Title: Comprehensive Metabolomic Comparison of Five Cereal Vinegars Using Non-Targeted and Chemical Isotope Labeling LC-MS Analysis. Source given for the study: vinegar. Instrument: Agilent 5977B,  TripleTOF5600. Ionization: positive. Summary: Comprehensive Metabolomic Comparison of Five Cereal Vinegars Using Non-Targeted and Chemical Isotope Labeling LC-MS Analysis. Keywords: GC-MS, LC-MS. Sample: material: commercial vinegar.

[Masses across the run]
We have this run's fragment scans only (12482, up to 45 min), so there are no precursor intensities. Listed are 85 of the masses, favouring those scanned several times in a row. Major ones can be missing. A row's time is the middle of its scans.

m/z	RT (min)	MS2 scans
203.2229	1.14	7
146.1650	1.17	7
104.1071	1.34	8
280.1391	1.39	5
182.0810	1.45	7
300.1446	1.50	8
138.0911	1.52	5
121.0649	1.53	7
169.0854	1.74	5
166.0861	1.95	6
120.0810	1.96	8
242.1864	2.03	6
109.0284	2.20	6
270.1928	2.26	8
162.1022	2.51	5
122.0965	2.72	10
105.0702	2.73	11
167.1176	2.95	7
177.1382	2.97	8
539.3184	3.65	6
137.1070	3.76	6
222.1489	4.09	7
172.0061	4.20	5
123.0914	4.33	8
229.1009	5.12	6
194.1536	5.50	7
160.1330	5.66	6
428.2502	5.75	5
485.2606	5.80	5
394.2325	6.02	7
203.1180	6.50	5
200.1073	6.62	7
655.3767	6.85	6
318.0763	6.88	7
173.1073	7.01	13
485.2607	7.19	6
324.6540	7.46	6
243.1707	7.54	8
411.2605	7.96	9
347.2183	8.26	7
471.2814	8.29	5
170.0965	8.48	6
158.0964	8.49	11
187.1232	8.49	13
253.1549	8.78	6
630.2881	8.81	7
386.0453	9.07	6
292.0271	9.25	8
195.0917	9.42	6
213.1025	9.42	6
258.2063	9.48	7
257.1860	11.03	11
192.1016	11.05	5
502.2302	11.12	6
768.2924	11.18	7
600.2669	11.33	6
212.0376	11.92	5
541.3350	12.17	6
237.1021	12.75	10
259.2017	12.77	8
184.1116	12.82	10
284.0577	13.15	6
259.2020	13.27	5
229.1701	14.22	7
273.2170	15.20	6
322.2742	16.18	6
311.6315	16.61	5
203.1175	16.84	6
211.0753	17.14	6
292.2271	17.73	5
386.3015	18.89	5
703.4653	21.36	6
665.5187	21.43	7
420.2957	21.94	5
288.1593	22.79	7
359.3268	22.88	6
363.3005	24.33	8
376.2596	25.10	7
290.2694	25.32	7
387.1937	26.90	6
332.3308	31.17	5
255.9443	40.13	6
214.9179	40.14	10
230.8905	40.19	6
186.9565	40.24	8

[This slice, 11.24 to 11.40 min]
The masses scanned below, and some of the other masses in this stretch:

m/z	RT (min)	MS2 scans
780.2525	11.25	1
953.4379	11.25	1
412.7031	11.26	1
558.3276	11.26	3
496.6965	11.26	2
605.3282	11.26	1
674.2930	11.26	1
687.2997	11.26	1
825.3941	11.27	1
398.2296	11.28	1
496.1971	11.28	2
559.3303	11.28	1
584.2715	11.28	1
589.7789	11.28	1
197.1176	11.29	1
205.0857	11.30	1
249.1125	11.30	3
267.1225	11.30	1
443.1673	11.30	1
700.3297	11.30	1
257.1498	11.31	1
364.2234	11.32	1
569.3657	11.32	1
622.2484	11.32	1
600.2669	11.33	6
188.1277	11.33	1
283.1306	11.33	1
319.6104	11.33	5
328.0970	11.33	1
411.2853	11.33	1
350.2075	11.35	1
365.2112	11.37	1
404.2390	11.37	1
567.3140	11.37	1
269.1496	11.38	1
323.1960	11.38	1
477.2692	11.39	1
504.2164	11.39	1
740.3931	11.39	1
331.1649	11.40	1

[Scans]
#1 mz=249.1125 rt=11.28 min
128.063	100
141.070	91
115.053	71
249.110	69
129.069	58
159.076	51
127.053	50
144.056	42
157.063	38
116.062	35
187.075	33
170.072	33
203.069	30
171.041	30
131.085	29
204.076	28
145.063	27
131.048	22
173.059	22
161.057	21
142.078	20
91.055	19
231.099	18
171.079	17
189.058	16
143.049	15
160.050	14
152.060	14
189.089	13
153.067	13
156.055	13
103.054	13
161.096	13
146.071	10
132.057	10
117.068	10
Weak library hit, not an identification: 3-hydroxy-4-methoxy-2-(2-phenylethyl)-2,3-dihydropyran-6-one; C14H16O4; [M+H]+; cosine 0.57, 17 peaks. Small ions: 141.070 C11H9+, 131.085 C10H11+, 91.055 C7H7+. Often a marker: 91.055 (benzyl or tropylium); isomers are possible.

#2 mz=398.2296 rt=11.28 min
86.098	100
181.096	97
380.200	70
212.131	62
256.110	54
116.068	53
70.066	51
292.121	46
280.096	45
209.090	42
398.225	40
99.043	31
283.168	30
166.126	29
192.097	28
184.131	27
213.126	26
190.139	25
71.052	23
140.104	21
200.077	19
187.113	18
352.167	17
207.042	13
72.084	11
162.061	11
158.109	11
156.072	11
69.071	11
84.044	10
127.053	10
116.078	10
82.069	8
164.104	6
Small ions: 84.044 C4H6NO+, 70.066 C4H8N+, 69.071 C5H9+. Often a marker: 70.066 (proline immonium); isomers are possible.

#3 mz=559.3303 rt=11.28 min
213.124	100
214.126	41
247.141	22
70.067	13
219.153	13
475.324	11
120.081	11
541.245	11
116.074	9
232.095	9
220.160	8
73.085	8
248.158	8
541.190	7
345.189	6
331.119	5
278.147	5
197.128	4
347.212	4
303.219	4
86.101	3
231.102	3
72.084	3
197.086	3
Likely formula C29H43N5O6 ([M+H]+, ion C29H44N5O6+). What was isolated is the M+1 isotope of that ion. Estimated probability 0.84.

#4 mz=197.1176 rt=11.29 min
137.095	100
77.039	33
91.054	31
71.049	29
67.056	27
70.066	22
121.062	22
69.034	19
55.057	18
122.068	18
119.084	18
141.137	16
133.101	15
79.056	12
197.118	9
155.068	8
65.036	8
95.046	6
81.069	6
Mass differences fit CH2O2 + H2O to 133.101. Small ions: 133.101 C10H13+, 79.056 C6H7+, 77.039 C6H5+, 69.034 C4H5O+.

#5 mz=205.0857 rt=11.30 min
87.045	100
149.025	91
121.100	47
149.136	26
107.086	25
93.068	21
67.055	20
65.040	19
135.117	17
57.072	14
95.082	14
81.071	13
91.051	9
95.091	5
Ion formula C12H13O3+; adduct and structure open. A better scan would help confirm this. Estimated probability 0.94.
Peak formulas, by exact mass: 67.055 C5H7+ | 81.071 C6H9+ | 87.045 C4H7O2+ | 107.086 C8H11+ loss of C4H2O3 | 149.025 C8H5O3+ loss of C4H8

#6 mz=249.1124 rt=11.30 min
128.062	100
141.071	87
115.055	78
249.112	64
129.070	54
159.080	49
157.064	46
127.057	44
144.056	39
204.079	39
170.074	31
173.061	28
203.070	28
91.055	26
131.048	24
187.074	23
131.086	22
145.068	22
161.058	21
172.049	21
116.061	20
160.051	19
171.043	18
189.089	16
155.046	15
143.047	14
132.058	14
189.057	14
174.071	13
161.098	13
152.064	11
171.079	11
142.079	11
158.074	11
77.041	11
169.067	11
Ion formula C14H17O4+; adduct and structure open. Estimated probability 1.00.
Peak formulas, by exact mass: 91.055 C7H7+ | 115.055 C9H7+ | 128.062 C10H8+• | 129.070 C10H9+ | 131.086 C10H11+ | 132.058 C9H8O+• | 141.071 C11H9+ | 142.079 C11H10+• | 157.064 C11H9O+ loss of C3H8O3 | 159.080 C11H11O+ loss of C3H6O3 | 160.051 C10H8O2+• | 170.074 C12H10O+• | 173.061 C11H9O2+ loss of C3H8O2 | 203.070 C12H11O3+ loss of C2H6O | 204.079 C12H12O3+• | 249.112 precursor

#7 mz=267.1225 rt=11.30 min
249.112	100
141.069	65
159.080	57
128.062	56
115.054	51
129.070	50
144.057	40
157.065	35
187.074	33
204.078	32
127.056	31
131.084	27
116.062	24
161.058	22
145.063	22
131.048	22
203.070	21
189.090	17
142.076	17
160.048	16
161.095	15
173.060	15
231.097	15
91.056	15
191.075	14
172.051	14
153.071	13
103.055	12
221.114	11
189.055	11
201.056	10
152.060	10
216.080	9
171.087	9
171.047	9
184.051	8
Likely formula C14H18O5 ([M+H]+, ion C14H19O5+). Estimated probability 0.94.
Peak formulas, by exact mass: 103.055 C8H7+ | 115.054 C9H7+ | 116.062 C9H8+• | 128.062 C10H8+• | 129.070 C10H9+ | 144.057 C10H8O+• | 153.071 C12H9+ | 157.065 C11H9O+ | 161.095 C11H13O+ | 173.060 C11H9O2+ | 189.055 C11H9O3+ | 189.090 C12H13O2+ loss of C2H6O3 | 201.056 C12H9O3+ | 203.070 C12H11O3+ | 204.078 C12H12O3+• | 249.112 C14H17O4+ loss of H2O

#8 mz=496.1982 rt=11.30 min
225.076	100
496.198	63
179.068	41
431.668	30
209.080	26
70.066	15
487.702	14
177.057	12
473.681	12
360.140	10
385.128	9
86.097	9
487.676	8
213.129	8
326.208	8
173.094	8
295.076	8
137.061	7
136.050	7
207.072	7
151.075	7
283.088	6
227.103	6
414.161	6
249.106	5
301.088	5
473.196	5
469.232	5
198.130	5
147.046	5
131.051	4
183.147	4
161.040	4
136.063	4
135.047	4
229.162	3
Small ions: 86.097 C5H12N+, 70.066 C4H8N+. Often a marker: 70.066 (proline immonium); isomers are possible.

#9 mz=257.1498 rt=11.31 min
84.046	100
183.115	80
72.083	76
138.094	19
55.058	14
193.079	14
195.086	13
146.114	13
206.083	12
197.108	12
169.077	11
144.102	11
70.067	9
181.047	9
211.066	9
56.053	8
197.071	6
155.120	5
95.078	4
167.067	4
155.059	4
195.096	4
Tentative composition C12H21N2O4+. This spectrum alone may not be enough to confirm it. Much of the strong signal is not assigned to this ion.

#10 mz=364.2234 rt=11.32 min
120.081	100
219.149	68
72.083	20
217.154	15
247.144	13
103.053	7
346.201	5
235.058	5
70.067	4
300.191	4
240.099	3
[M+H]+ of C19H29N3O4; a weak lead is Val-Phe-Val, CC(C)C(N)C(=O)NC(Cc1ccccc1)C(=O)NC(C(=O)O)C(C)C or something close to it. Estimated probability 0.52. Class: Polypeptides.
Peak formulas, by exact mass: 120.081 C8H10N+ | 217.154 C10H21N2O3+ | 219.149 C13H19N2O+ | 247.144 C14H19N2O2+

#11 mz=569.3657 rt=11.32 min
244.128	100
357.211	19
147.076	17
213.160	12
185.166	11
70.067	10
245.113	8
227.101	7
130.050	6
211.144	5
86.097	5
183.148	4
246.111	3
Likely formula C27H48N6O7 ([M+H]+, ion C27H49N6O7+). Estimated probability 0.98. Class: Polypeptides.
Peak formulas, by exact mass: 86.097 C5H12N+ | 130.050 C5H8NO3+ | 147.076 C5H11N2O3+ | 185.166 C10H21N2O+ | 211.144 C11H19N2O2+ | 213.160 C11H21N2O2+ | 244.128 C5H18N5O6+ | 245.113 C10H17N2O5+ | 357.211 C11H29N6O7+

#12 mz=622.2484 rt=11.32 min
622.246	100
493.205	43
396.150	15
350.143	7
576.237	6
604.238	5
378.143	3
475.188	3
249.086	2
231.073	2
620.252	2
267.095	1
Likely formula C29H37N5O9 ([M+Na]+, ion C29H37N5NaO9+). This ion alone may not settle the call. Estimated probability 0.86.
Peak formulas, by exact mass: 249.086 C10H14N2NaO4+ | 604.238 C29H35N5NaO8+ loss of H2O | 622.246 precursor

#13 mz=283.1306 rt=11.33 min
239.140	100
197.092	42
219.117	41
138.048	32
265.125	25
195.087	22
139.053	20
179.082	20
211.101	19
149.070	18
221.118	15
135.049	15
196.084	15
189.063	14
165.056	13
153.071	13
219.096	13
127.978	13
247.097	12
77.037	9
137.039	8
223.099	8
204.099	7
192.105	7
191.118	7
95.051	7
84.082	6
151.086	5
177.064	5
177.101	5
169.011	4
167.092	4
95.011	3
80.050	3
Mass differences fit CH2O2 + H2O to 219.117. Small ions: 95.051 C6H7O+.

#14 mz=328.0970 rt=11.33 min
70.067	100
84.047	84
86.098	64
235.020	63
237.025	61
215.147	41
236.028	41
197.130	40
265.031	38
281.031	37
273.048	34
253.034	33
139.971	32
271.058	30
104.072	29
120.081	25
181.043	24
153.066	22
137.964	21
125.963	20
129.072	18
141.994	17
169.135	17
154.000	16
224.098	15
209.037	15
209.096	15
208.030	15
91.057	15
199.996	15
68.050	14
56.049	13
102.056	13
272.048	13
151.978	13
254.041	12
Small ions: 120.081 C8H10N+, 102.056 C4H8NO2+, 68.050 C4H6N+, 56.049 C3H6N+. Often a marker: 120.081 (phenylalanine immonium); isomers are possible.

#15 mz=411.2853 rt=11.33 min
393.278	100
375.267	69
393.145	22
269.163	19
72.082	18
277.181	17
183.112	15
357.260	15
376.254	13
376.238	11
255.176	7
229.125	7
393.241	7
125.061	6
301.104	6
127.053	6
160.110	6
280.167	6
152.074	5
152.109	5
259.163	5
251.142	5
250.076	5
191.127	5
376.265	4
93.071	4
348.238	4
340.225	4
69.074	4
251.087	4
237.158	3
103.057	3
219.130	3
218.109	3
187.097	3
Tentative composition C22H39N2O5+. Estimated probability 0.81.
Peak formulas, by exact mass: 72.082 C4H10N+ | 269.163 C14H23NO4+• | 277.181 C17H25O3+ | 375.267 C22H35N2O3+ loss of 2 H2O | 393.278 C22H37N2O4+ loss of H2O

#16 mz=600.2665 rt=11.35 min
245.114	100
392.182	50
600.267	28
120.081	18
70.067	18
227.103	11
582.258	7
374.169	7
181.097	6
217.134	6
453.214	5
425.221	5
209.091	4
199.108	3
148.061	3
Elutes with scan 12, and together they fit one molecule, C29H37N5O9, as [M+Na]+ there and [M+H]+ here. That would make the ion C29H38N5O9+.
Peak formulas, by exact mass: 120.081 C8H10N+ | 181.097 C9H13N2O2+ | 217.134 C13H17N2O+ | 227.103 C10H15N2O4+ | 245.114 C10H17N2O5+ | 392.182 C19H26N3O6+ | 582.258 C29H36N5O8+ loss of H2O | 600.267 precursor
Possible structures for C29H37N5O9 [M+H]+ (probability): O=C(O)CCC(NC(=O)C1CCCN1C(=O)C(Cc1ccccc1)NC(=O)C1CCCN1C(=O)C1CCC(=O)N1)C(=O)O (in silico): 15% | none of these: 85%

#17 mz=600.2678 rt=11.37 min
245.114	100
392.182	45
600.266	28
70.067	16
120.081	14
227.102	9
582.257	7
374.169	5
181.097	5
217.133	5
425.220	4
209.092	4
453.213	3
Appears at about the same time as scan 12, and the two masses fit one molecule, C29H37N5O9, as [M+Na]+ there and [M+H]+ here. That would make the ion C29H38N5O9+.
Peak formulas, by exact mass: 120.081 C8H10N+ | 181.097 C9H13N2O2+ | 245.114 C10H17N2O5+ | 374.169 C14H24N5O7+ | 392.182 C19H26N3O6+ | 582.257 C29H36N5O8+ loss of H2O | 600.266 precursor
Possible structures for C29H37N5O9 [M+H]+ (probability): O=C(O)CCC(NC(=O)C1CCCN1C(=O)C(Cc1ccccc1)NC(=O)C1CCCN1C(=O)C1CCC(=O)N1)C(=O)O (in silico): 15% | none of these: 85%

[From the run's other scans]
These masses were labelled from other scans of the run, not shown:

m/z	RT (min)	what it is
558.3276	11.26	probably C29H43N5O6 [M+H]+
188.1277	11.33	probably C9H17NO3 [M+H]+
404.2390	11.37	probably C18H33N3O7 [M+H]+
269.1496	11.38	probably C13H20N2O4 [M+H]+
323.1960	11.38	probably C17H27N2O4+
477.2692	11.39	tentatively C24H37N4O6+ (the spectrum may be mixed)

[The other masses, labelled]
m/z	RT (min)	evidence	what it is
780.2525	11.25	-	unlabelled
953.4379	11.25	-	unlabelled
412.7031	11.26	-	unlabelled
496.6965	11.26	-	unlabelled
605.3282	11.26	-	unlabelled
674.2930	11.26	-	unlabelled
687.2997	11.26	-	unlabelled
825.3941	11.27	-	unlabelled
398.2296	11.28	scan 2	unlabelled
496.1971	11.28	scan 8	unlabelled
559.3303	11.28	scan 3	perhaps an isotope peak of C29H44N5O6+
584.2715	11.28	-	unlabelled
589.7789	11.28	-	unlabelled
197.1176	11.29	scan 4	unlabelled
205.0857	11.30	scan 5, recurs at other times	probably C12H13O3+ (perhaps background, or a peak's tail)
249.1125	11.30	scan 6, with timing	probably [M+H-H2O]+ of the molecule that gives 267.1225 (C14H18O5)
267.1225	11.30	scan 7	probably C14H18O5 [M+H]+
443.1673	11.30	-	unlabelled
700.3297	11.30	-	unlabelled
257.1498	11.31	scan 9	tentatively C12H21N2O4+ (the spectrum may be mixed)
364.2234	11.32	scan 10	tentatively Val-Phe-Val or an isomer, C19H29N3O4 [M+H]+
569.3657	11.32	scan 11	probably C27H48N6O7 [M+H]+
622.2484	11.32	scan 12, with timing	probably [M+Na]+ of the molecule that gives 600.2669 (C29H37N5O9)
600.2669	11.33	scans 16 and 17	probably C29H37N5O9 [M+H]+
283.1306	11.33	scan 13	unlabelled
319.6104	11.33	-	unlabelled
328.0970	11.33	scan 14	unlabelled
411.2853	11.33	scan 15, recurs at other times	tentatively C22H39N2O5+ (perhaps background, or a peak's tail)
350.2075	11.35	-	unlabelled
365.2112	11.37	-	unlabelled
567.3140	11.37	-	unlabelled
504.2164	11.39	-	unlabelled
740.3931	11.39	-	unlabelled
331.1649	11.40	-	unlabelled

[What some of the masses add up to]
- At 11.30 min, 2 masses probably come from one molecule, C14H18O5: 267.1225 [M+H]+ and 249.1125 [M+H-H2O]+.
- At 11.33 min, 2 masses probably come from one molecule, C29H37N5O9: 600.2669 [M+H]+ and 622.2484 [M+Na]+.